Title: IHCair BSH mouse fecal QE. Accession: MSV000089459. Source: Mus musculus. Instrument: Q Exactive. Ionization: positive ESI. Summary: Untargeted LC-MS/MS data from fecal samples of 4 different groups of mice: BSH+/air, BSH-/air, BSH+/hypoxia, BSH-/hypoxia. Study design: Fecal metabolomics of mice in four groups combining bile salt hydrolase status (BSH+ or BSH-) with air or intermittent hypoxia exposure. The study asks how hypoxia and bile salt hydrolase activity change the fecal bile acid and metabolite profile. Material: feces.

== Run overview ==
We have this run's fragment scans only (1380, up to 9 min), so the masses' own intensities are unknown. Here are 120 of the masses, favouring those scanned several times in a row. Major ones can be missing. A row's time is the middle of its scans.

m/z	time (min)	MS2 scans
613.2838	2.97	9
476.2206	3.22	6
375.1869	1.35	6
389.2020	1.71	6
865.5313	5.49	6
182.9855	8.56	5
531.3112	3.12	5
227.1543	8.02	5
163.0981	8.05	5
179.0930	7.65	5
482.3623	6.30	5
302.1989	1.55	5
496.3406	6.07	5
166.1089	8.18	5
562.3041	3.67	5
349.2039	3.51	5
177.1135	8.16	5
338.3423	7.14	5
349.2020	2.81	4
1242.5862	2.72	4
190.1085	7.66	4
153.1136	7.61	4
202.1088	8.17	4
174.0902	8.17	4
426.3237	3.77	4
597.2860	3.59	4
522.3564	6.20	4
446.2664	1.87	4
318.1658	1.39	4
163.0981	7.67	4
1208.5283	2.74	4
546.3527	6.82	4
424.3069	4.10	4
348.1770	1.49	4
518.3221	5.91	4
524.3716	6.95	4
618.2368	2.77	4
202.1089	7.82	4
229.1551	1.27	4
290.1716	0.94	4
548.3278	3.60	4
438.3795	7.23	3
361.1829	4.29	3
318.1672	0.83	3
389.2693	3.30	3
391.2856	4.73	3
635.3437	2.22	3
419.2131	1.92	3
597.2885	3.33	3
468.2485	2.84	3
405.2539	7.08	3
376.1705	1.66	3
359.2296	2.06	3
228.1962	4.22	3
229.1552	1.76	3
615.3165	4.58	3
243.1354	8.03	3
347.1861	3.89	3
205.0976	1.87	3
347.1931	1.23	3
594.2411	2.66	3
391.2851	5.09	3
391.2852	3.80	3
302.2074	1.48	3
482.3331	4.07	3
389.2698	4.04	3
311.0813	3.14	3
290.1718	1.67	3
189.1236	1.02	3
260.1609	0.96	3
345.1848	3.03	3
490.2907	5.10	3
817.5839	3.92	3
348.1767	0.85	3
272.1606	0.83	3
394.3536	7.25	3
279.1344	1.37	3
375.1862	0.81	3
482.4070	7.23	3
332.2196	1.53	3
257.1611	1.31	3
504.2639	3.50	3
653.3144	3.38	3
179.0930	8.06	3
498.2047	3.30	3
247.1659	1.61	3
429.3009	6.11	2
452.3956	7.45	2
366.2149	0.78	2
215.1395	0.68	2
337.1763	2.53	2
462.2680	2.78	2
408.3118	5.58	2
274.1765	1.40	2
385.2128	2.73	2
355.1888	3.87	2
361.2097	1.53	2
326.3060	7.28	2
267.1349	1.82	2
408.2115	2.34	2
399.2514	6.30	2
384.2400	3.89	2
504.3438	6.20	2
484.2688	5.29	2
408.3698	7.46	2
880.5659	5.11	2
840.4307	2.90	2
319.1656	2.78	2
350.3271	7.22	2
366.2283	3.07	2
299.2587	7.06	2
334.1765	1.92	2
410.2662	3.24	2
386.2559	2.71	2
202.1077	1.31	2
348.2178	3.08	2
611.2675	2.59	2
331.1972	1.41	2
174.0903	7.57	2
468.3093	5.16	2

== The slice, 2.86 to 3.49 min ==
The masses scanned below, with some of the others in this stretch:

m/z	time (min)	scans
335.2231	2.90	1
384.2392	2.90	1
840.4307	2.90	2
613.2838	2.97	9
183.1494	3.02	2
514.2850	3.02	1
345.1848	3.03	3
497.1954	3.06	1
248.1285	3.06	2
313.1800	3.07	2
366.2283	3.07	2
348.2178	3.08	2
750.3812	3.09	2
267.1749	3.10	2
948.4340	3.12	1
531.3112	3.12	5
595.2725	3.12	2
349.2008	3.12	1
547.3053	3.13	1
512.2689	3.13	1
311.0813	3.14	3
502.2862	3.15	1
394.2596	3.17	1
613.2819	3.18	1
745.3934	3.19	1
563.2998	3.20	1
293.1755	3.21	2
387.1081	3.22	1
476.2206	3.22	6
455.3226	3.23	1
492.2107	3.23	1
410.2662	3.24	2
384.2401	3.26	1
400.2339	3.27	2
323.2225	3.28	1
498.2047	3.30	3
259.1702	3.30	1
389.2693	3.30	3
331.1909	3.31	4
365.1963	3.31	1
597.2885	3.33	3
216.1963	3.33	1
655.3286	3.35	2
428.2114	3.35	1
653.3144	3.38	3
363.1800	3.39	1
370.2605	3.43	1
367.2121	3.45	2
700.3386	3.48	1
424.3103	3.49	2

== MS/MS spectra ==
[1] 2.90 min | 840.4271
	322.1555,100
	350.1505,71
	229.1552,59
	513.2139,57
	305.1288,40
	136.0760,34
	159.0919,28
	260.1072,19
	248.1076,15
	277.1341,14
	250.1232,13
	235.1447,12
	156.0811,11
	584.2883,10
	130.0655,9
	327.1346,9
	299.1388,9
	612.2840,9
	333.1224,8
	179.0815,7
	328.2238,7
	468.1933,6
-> C45H58N7O9+; most likely C45H57N7O9 as [M+H]+. No structure assigned. Estimated probability 0.96.
Peak assignments:
612.2840 = C34H38N5O6+
468.1933 = C28H26N3O4+
350.1505 = C20H20N3O3+
322.1555 = C19H20N3O2+
305.1288 = C19H17N2O2+
299.1388 = C17H19N2O3+
277.1341 = C18H17N2O+
260.1072 = C18H14NO+
250.1232 = C17H16NO+
248.1076 = C17H14NO+
235.1447 = C13H19N2O2+
229.1552 = C11H21N2O3+
179.0815 = C9H11N2O2+
159.0919 = C10H11N2+
156.0811 = C11H10N+
136.0760 = C8H10NO+
130.0655 = C9H8N+

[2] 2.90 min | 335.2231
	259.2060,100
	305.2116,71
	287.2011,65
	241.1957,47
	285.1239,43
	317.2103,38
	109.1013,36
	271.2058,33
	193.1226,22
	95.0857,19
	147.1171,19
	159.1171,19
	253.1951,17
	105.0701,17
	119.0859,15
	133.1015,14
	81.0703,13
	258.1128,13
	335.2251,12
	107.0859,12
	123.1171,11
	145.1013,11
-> Composition C20H31O4+; not identified further. Estimated probability 1.00.
Peak assignments:
335.2251 = C20H31O4+ precursor
317.2103 = C20H29O3+ (loss of H2O)
305.2116 = C19H29O3+ (loss of CH2O)
287.2011 = C19H27O2+ (loss of CH4O2)
271.2058 = C19H27O+ (loss of CH2O2 + H2O)
259.2060 = C18H27O+ (loss of C2H4O3)
253.1951 = C19H25+
241.1957 = C18H25+ (loss of C2H6O4)
193.1226 = C12H17O2+
159.1171 = C12H15+
147.1171 = C11H15+
145.1013 = C11H13+
133.1015 = C10H13+
123.1171 = C9H15+
119.0859 = C9H11+
109.1013 = C8H13+
107.0859 = C8H11+
105.0701 = C8H9+
95.0857 = C7H11+
81.0703 = C6H9+

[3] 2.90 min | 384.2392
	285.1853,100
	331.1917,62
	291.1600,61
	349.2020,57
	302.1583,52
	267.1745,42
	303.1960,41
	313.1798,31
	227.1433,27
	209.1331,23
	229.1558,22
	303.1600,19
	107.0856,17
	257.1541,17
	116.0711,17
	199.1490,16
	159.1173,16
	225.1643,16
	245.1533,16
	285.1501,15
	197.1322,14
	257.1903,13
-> C20H34NO6+; most likely C20H30O6 as [M+NH4]+. No structure assigned. Estimated probability 0.93.
Peak assignments:
349.2020 = C20H29O5+ (loss of H2O + NH3)
331.1917 = C20H27O4+ (loss of 2 H2O + NH3)
313.1798 = C20H25O3+
303.1960 = C19H27O3+
291.1600 = C17H23O4+
285.1853 = C19H25O2+
285.1501 = C18H21O3+
267.1745 = C19H23O+
257.1903 = C18H25O+
257.1541 = C17H21O2+
225.1643 = C17H21+
209.1331 = C16H17+
199.1490 = C15H19+
197.1322 = C15H17+
159.1173 = C12H15+
107.0856 = C8H11+

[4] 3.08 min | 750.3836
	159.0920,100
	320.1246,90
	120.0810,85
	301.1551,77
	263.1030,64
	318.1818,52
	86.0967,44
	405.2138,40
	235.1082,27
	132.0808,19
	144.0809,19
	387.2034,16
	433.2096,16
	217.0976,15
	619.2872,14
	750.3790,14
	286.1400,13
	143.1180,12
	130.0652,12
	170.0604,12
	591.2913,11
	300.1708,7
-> C38H52N7O9+; most likely C38H51N7O9 as [M+H]+. No structure assigned. Estimated probability 0.95. Class: Polypeptides.
Peak assignments:
750.3790 = C38H52N7O9+ precursor
619.2872 = C32H39N6O7+
433.2096 = C21H29N4O6+
318.1818 = C17H24N3O3+
301.1551 = C17H21N2O3+
300.1708 = C17H22N3O2+
286.1400 = C12H20N3O5+
263.1030 = C13H15N2O4+
235.1082 = C12H15N2O3+
217.0976 = C12H13N2O2+
170.0604 = C11H8NO+
159.0920 = C10H11N2+
144.0809 = C10H10N+
143.1180 = C7H15N2O+
132.0808 = C9H10N+
130.0652 = C9H8N+
120.0810 = C8H10N+
86.0967 = C5H12N+

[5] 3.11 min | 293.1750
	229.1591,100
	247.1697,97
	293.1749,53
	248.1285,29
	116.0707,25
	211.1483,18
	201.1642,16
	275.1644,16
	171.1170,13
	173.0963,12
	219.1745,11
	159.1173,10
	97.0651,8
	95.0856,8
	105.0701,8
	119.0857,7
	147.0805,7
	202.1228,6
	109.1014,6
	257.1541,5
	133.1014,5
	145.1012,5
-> C17H25O4+; most likely C17H24O4 as [M+H]+. No structure assigned. Estimated probability 0.93.
Possible structures for C17H24O4 [M+H]+ (probability):
0.40 Aquilarabietic acid K, CC1(C(=O)O)CCCC2(C)C3CCC(=O)CC3C(=O)CC12
0.06 CC1(C(=O)O)CCCC2(C)C1CCC13OC1C(=O)CCC23
0.05 CC1(C(=O)O)CCCC2(C)C1CCC1=CC(=O)CCC12O
0.49 not listed
Peak assignments:
293.1749 = C17H25O4+ precursor
275.1644 = C17H23O3+ (loss of H2O)
257.1541 = C17H21O2+ (loss of 2 H2O)
247.1697 = C16H23O2+ (loss of CH2O2)
229.1591 = C16H21O+ (loss of CH2O2 + H2O)
219.1745 = C15H23O+ (loss of C2H2O3)
211.1483 = C16H19+
201.1642 = C15H21+ (loss of C2H4O4)
173.0963 = C12H13O+
171.1170 = C13H15+
159.1173 = C12H15+
147.0805 = C10H11O+
145.1012 = C11H13+
133.1014 = C10H13+
119.0857 = C9H11+
109.1014 = C8H13+
105.0701 = C8H9+
97.0651 = C6H9O+
95.0856 = C7H11+

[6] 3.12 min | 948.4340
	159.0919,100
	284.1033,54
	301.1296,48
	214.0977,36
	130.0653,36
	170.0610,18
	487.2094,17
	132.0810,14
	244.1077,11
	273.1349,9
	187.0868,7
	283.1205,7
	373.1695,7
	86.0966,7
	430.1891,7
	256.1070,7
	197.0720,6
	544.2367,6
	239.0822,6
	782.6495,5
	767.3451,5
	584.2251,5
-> Small ions: 159.0919 C10H11N2+, 132.0810 C9H10N+, 130.0653 C9H8N+, 86.0966 C5H12N+. Commonly read as 159.0919 (tryptophan immonium), 130.0653 (indole methylene), though other structures fit. Formula: undetermined. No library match.

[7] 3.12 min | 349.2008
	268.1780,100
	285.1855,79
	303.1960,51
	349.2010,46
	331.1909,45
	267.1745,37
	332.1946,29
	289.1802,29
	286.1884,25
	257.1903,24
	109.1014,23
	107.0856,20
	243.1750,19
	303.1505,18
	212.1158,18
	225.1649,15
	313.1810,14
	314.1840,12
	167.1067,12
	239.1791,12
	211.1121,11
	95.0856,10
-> C20H29O5+; most likely C20H28O5 as [M+H]+. No structure assigned. Estimated probability 0.92.
Peak assignments:
349.2010 = C20H29O5+ precursor
331.1909 = C20H27O4+ (loss of H2O)
313.1810 = C20H25O3+ (loss of 2 H2O)
303.1960 = C19H27O3+ (loss of CH2O2)
289.1802 = C18H25O3+ (loss of C2H4O2)
285.1855 = C19H25O2+ (loss of CH2O2 + H2O)
267.1745 = C19H23O+
257.1903 = C18H25O+ (loss of C2H4O4)
243.1750 = C17H23O+
239.1791 = C18H23+
225.1649 = C17H21+
167.1067 = C10H15O2+
109.1014 = C8H13+
107.0856 = C8H11+
95.0856 = C7H11+

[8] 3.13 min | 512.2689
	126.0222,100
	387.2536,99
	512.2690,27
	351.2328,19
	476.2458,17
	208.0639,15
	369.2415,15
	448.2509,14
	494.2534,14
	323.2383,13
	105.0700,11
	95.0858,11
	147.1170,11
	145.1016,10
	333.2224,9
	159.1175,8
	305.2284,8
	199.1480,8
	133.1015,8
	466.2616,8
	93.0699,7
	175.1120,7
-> Level 3: related to the [M+H-2H2O]+ ion of taurohyocholic acid, CC(CCC(=O)NCCS(=O)(=O)O)C1CCC2C3C(O)C(O)C4CC(O)CCC4(C)C3CCC12C, with +O2 (+31.9898 Da). That gives C26H42NO7S+. Treat the relationship as a lead only.
Peak assignments:
512.2690 = C26H42NO7S+ precursor
387.2536 = C24H35O4+
369.2415 = C24H33O3+
351.2328 = C24H31O2+
208.0639 = C7H14NO4S+
199.1480 = C15H19+
175.1120 = C12H15O+
159.1175 = C12H15+
147.1170 = C11H15+
145.1016 = C11H13+
133.1015 = C10H13+
126.0222 = C2H8NO3S+
105.0700 = C8H9+
95.0858 = C7H11+
93.0699 = C7H9+

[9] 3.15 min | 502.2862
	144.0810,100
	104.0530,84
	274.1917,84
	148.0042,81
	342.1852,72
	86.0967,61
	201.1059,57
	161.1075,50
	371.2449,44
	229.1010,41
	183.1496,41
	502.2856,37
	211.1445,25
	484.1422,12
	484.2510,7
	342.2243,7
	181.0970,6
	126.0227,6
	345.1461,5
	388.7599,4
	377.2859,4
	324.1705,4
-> C26H40N5O3S+; most likely C26H39N5O3S as [M+H]+. No structure assigned. Estimated probability 0.98. Class: Carboxylic acids and derivatives.
Possible structures for C26H39N5O3S [M+H]+ (probability):
0.12 CCC(C)C(NC(=O)C1CCCN1C(=O)C(N)CCSC)C(=O)NCCc1c[nH]c2ccccc12 (in silico)
0.06 CSCCC(N)C(=O)N1CCCC1C(=O)NC(CC(C)C)C(=O)NCCc1c[nH]c2ccccc12 (in silico)
0.82 not listed
Peak assignments:
502.2856 = C26H40N5O3S+ precursor
371.2449 = C21H31N4O2+
342.2243 = C22H32NS+
274.1917 = C16H24N3O+
211.1445 = C11H19N2O2+
201.1059 = C9H17N2OS+
183.1496 = C10H19N2O+
181.0970 = C9H13N2O2+
161.1075 = C10H13N2+
144.0810 = C10H10N+
126.0227 = C2H8NO3S+
104.0530 = C4H10NS+
86.0967 = C5H12N+

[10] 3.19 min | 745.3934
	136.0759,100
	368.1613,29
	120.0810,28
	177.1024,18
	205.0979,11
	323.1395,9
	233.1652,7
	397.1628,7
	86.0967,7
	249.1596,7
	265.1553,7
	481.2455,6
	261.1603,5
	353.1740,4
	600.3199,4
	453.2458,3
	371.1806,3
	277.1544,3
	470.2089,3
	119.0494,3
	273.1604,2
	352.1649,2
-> C40H53N6O8+; most likely C40H52N6O8 as [M+H]+. No structure assigned. Estimated probability 0.98. Class: Carboxylic acids and derivatives.
Peak assignments:
600.3199 = C34H42N5O5+
481.2455 = C26H33N4O5+
368.1613 = C20H22N3O4+
323.1395 = C19H19N2O3+
265.1553 = C14H21N2O3+
261.1603 = C15H21N2O2+
249.1596 = C14H21N2O2+
233.1652 = C14H21N2O+
205.0979 = C11H13N2O2+
177.1024 = C10H13N2O+
136.0759 = C8H10NO+
120.0810 = C8H10N+
86.0967 = C5H12N+

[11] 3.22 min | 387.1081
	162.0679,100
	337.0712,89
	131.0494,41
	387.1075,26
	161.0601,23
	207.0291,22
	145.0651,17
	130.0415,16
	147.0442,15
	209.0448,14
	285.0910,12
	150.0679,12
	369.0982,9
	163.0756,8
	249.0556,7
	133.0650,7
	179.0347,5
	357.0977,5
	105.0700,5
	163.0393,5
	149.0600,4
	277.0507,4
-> Putatively Cleomiscosin A (C20H18O8, [M+H]+): COc1cc(C2Oc3c(OC)cc4ccc(=O)oc4c3OC2CO)ccc1O. Belongs to Lignans, neolignans and related compounds / Coumarinolignans.
Peak assignments:
387.1075 = C20H19O8+ precursor
369.0982 = C20H17O7+ (loss of H2O)
357.0977 = C19H17O7+ (loss of CH2O)
337.0712 = C19H13O6+
277.0507 = C17H9O4+
249.0556 = C16H9O3+
209.0448 = C10H9O5+
207.0291 = C10H7O5+
179.0347 = C9H7O4+
163.0756 = C10H11O2+
163.0393 = C9H7O3+
162.0679 = C10H10O2+•
161.0601 = C10H9O2+
150.0679 = C9H10O2+•
149.0600 = C9H9O2+
147.0442 = C9H7O2+
145.0651 = C10H9O+
133.0650 = C9H9O+
131.0494 = C9H7O+
130.0415 = C9H6O+•
105.0700 = C8H9+

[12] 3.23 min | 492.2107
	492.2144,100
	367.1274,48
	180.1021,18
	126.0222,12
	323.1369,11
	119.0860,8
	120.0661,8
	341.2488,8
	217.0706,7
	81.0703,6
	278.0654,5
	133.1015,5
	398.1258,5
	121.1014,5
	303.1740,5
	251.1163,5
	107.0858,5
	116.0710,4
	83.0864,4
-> Small ions: 133.1015 C10H13+, 121.1014 C9H13+, 120.0661 C4H10NO3+, 119.0860 C9H11+, 116.0710 C5H10NO2+, 107.0858 C8H11+, 81.0703 C6H9+. Formula: undetermined. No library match.

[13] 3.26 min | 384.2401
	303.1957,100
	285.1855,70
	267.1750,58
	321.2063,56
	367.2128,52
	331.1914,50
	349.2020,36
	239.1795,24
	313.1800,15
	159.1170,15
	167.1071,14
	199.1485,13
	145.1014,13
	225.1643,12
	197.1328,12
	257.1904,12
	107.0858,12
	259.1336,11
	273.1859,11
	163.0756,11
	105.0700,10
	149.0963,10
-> C20H34NO6+; most likely C20H30O6 as [M+NH4]+. No structure assigned. Estimated probability 0.97.
Peak assignments:
367.2128 = C20H31O6+ (loss of NH3)
349.2020 = C20H29O5+ (loss of H2O + NH3)
331.1914 = C20H27O4+ (loss of 2 H2O + NH3)
321.2063 = C19H29O4+ (loss of CH5NO2)
313.1800 = C20H25O3+
303.1957 = C19H27O3+
285.1855 = C19H25O2+
273.1859 = C18H25O2+
267.1750 = C19H23O+
257.1904 = C18H25O+
239.1795 = C18H23+
225.1643 = C17H21+
199.1485 = C15H19+
197.1328 = C15H17+
167.1071 = C10H15O2+
163.0756 = C10H11O2+
159.1170 = C12H15+
149.0963 = C10H13O+
145.1014 = C11H13+
107.0858 = C8H11+
105.0700 = C8H9+

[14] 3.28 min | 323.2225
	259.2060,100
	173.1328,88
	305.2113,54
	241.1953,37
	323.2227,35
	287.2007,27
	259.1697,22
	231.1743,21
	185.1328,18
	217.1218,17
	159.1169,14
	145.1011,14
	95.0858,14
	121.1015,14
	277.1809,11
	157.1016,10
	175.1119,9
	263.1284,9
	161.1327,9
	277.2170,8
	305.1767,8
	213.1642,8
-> Composition C19H31O4+; not identified further. Estimated probability 0.99.
Peak assignments:
323.2227 = C19H31O4+ precursor
305.2113 = C19H29O3+ (loss of H2O)
287.2007 = C19H27O2+ (loss of 2 H2O)
277.2170 = C18H29O2+ (loss of CH2O2)
277.1809 = C17H25O3+ (loss of C2H6O)
259.2060 = C18H27O+ (loss of CH2O2 + H2O)
259.1697 = C17H23O2+
241.1953 = C18H25+
231.1743 = C16H23O+ (loss of C3H8O3)
213.1642 = C16H21+
175.1119 = C12H15O+
173.1328 = C13H17+
161.1327 = C12H17+
159.1169 = C12H15+
157.1016 = C12H13+
145.1011 = C11H13+
121.1015 = C9H13+
95.0858 = C7H11+

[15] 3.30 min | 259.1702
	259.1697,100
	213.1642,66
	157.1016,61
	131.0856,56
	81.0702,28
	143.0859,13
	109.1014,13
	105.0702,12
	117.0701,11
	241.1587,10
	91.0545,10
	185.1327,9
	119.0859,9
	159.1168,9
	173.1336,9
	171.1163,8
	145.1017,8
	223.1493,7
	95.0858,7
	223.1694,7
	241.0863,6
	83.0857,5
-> Composition C17H23O2+; not identified further. Estimated probability 1.00.
Peak assignments:
259.1697 = C17H23O2+ precursor
241.1587 = C17H21O+ (loss of H2O)
223.1493 = C17H19+ (loss of 2 H2O)
213.1642 = C16H21+ (loss of CH2O2)
185.1327 = C14H17+ (loss of C3H6O2)
173.1336 = C13H17+ (loss of C4H6O2)
171.1163 = C13H15+ (loss of C4H8O2)
159.1168 = C12H15+
157.1016 = C12H13+
145.1017 = C11H13+
143.0859 = C11H11+
131.0856 = C10H11+
119.0859 = C9H11+
117.0701 = C9H9+
109.1014 = C8H13+
105.0702 = C8H9+
95.0858 = C7H11+
91.0545 = C7H7+
83.0857 = C6H11+
81.0702 = C6H9+

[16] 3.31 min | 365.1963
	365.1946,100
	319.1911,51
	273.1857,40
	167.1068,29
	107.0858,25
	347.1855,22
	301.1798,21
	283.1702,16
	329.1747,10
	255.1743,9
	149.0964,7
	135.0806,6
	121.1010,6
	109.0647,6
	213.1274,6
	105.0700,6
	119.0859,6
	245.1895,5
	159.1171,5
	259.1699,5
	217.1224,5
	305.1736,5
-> C20H29O6+; most likely C20H28O6 as [M+H]+. No structure assigned. Estimated probability 0.93.
Peak assignments:
365.1946 = C20H29O6+ precursor
347.1855 = C20H27O5+ (loss of H2O)
329.1747 = C20H25O4+ (loss of 2 H2O)
319.1911 = C19H27O4+ (loss of CH2O2)
301.1798 = C19H25O3+ (loss of CH2O2 + H2O)
283.1702 = C19H23O2+
273.1857 = C18H25O2+ (loss of C2H4O4)
259.1699 = C17H23O2+
255.1743 = C18H23O+
245.1895 = C17H25O+
217.1224 = C14H17O2+
213.1274 = C15H17O+
167.1068 = C10H15O2+
159.1171 = C12H15+
149.0964 = C10H13O+
135.0806 = C9H11O+
121.1010 = C9H13+
119.0859 = C9H11+
109.0647 = C7H9O+
107.0858 = C8H11+
105.0700 = C8H9+

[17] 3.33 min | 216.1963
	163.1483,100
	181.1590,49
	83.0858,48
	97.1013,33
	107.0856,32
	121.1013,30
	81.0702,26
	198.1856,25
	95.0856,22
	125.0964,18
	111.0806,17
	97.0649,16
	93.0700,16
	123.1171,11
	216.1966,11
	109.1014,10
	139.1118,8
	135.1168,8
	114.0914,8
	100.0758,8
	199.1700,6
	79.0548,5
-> Composition C12H26NO2+; not identified further. Estimated probability 1.00.
Peak assignments:
216.1966 = C12H26NO2+ precursor
199.1700 = C12H23O2+ (loss of NH3)
198.1856 = C12H24NO+ (loss of H2O)
181.1590 = C12H21O+ (loss of H2O + NH3)
163.1483 = C12H19+ (loss of 2 H2O + NH3)
139.1118 = C9H15O+
135.1168 = C10H15+
123.1171 = C9H15+
121.1013 = C9H13+
114.0914 = C6H12NO+
111.0806 = C7H11O+
109.1014 = C8H13+
107.0856 = C8H11+
100.0758 = C5H10NO+
97.1013 = C7H13+
97.0649 = C6H9O+
95.0856 = C7H11+
93.0700 = C7H9+
83.0858 = C6H11+
81.0702 = C6H9+
79.0548 = C6H7+

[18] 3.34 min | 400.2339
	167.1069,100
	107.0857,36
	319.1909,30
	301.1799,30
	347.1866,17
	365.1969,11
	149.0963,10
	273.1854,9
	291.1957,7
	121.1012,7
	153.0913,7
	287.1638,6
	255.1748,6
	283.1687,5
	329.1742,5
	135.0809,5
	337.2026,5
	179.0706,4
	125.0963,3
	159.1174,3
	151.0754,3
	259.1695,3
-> C20H34NO7+; most likely C20H30O7 as [M+NH4]+. No structure assigned. Estimated probability 0.89.
Peak assignments:
365.1969 = C20H29O6+ (loss of H2O + NH3)
347.1866 = C20H27O5+ (loss of 2 H2O + NH3)
337.2026 = C19H29O5+ (loss of CH5NO2)
329.1742 = C20H25O4+
319.1909 = C19H27O4+
301.1799 = C19H25O3+
291.1957 = C18H27O3+
287.1638 = C18H23O3+
283.1687 = C19H23O2+
273.1854 = C18H25O2+
255.1748 = C18H23O+
167.1069 = C10H15O2+
153.0913 = C9H13O2+
149.0963 = C10H13O+
135.0809 = C9H11O+
121.1012 = C9H13+
107.0857 = C8H11+

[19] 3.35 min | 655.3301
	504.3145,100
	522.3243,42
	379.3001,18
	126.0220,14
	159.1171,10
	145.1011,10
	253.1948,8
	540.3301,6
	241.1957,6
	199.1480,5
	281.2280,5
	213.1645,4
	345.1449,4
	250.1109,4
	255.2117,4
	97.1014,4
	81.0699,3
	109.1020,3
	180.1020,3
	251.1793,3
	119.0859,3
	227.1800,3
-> C29H55N2O10S2+; most likely C29H51NO10S2 as [M+NH4]+. No structure assigned. Estimated probability 0.93. Class: Steroids and steroid derivatives.
Possible structures for C29H51NO10S2 [M+NH4]+ (probability):
0.12 CC(CCCC(C)C1CCC2C3C(O)CC4CC(OS(=O)(=O)O)CCC4(C)C3CC(O)C12C)C(=O)NCCS(=O)(=O)O (in silico)
0.05 CC(CCCC(C)C1CCC2C3C(OS(=O)(=O)O)CC4CC(O)CCC4(C)C3CC(O)C12C)C(=O)NCCS(=O)(=O)O (in silico)
0.83 not listed
Peak assignments:
281.2280 = C21H29+
253.1948 = C19H25+
241.1957 = C18H25+
213.1645 = C16H21+
199.1480 = C15H19+
159.1171 = C12H15+
145.1011 = C11H13+
126.0220 = C2H8NO3S+

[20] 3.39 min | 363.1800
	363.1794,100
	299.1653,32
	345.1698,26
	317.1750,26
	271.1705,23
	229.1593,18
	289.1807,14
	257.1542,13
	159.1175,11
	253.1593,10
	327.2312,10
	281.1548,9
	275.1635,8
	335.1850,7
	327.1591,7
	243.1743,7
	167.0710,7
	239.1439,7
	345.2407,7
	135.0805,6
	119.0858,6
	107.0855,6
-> C20H27O6+; most likely C20H26O6 as [M+H]+. No structure assigned. Estimated probability 0.88.
Peak assignments:
363.1794 = C20H27O6+ precursor
345.1698 = C20H25O5+ (loss of H2O)
335.1850 = C19H27O5+ (loss of CO)
327.1591 = C20H23O4+ (loss of 2 H2O)
317.1750 = C19H25O4+ (loss of CH2O2)
299.1653 = C19H23O3+ (loss of CH2O2 + H2O)
289.1807 = C18H25O3+ (loss of C2H2O3)
281.1548 = C19H21O2+
275.1635 = C17H23O3+ (loss of C3H4O3)
271.1705 = C18H23O2+ (loss of C2H4O4)
257.1542 = C17H21O2+
253.1593 = C18H21O+
243.1743 = C17H23O+
239.1439 = C17H19O+
229.1593 = C16H21O+
167.0710 = C9H11O3+
159.1175 = C12H15+
135.0805 = C9H11O+
119.0858 = C9H11+
107.0855 = C8H11+

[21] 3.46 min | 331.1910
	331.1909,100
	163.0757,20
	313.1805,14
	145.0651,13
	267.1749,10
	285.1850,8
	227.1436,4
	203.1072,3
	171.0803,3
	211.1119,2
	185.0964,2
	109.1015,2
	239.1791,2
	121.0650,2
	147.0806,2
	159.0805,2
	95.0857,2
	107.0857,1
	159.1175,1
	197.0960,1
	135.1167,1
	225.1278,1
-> Composition C20H27O4+; not identified further. Estimated probability 1.00.
Peak assignments:
331.1909 = C20H27O4+ precursor
313.1805 = C20H25O3+ (loss of H2O)
285.1850 = C19H25O2+ (loss of CH2O2)
267.1749 = C19H23O+ (loss of CH2O2 + H2O)
239.1791 = C18H23+ (loss of C2H4O4)
227.1436 = C16H19O+
225.1278 = C16H17O+
211.1119 = C15H15O+
203.1072 = C13H15O2+
197.0960 = C14H13O+
185.0964 = C13H13O+
171.0803 = C12H11O+
163.0757 = C10H11O2+
159.1175 = C12H15+
159.0805 = C11H11O+
147.0806 = C10H11O+
145.0651 = C10H9O+
135.1167 = C10H15+
121.0650 = C8H9O+
109.1015 = C8H13+
107.0857 = C8H11+
95.0857 = C7H11+

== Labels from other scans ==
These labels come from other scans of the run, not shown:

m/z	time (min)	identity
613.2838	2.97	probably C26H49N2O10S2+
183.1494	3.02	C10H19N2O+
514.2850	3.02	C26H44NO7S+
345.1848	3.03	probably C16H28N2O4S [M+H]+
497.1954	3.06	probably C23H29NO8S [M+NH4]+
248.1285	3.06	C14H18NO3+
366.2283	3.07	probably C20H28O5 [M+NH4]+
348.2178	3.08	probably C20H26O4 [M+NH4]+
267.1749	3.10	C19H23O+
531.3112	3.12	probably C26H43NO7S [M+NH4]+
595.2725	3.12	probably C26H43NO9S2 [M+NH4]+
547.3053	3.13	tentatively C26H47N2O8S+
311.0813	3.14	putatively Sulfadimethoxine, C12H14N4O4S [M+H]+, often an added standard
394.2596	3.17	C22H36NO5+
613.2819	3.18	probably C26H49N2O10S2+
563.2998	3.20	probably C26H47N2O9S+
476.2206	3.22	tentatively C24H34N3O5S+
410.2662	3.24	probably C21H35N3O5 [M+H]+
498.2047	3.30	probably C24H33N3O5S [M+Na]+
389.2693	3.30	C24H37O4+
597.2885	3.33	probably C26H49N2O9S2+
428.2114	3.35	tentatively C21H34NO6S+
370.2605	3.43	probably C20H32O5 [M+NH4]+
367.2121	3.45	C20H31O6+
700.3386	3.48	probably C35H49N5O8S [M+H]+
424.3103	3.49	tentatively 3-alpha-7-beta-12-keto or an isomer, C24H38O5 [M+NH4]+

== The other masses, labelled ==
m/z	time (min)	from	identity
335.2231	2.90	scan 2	C20H31O4+
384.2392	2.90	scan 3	probably C20H30O6 [M+NH4]+
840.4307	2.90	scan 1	probably C45H57N7O9 [M+H]+
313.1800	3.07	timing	probably [M+H-2H2O]+ of the molecule that gives 349.2008 (C20H28O5)
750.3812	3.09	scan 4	probably C38H51N7O9 [M+H]+
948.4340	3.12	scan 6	unassigned
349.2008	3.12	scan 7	probably C20H28O5 [M+H]+
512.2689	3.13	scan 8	C26H42NO7S+
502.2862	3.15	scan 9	probably C26H39N5O3S [M+H]+
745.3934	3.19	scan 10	probably C40H52N6O8 [M+H]+
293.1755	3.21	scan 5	probably C17H24O4 [M+H]+
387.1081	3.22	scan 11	putatively Cleomiscosin A, C20H18O8 [M+H]+
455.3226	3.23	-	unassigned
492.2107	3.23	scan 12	unassigned
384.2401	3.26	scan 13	probably C20H30O6 [M+NH4]+
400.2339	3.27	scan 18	probably C20H30O7 [M+NH4]+
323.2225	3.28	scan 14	C19H31O4+
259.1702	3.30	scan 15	C17H23O2+
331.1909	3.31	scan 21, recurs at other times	C20H27O4+ (perhaps background, or a peak's tail)
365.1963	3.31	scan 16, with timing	probably [M+H-H2O]+ of the molecule that gives 400.2339 (C20H30O7)
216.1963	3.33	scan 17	C12H26NO2+
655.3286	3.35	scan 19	probably C29H51NO10S2 [M+NH4]+
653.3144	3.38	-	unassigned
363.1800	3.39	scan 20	probably C20H26O6 [M+H]+

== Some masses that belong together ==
- At 3.12 min, 2 masses probably come from one molecule, C20H28O5: 349.2008 [M+H]+ and 313.1800 [M+H-2H2O]+.
- At 3.27 min, 2 masses probably come from one molecule, C20H30O7: 400.2339 [M+NH4]+ and 365.1963 [M+H-H2O]+.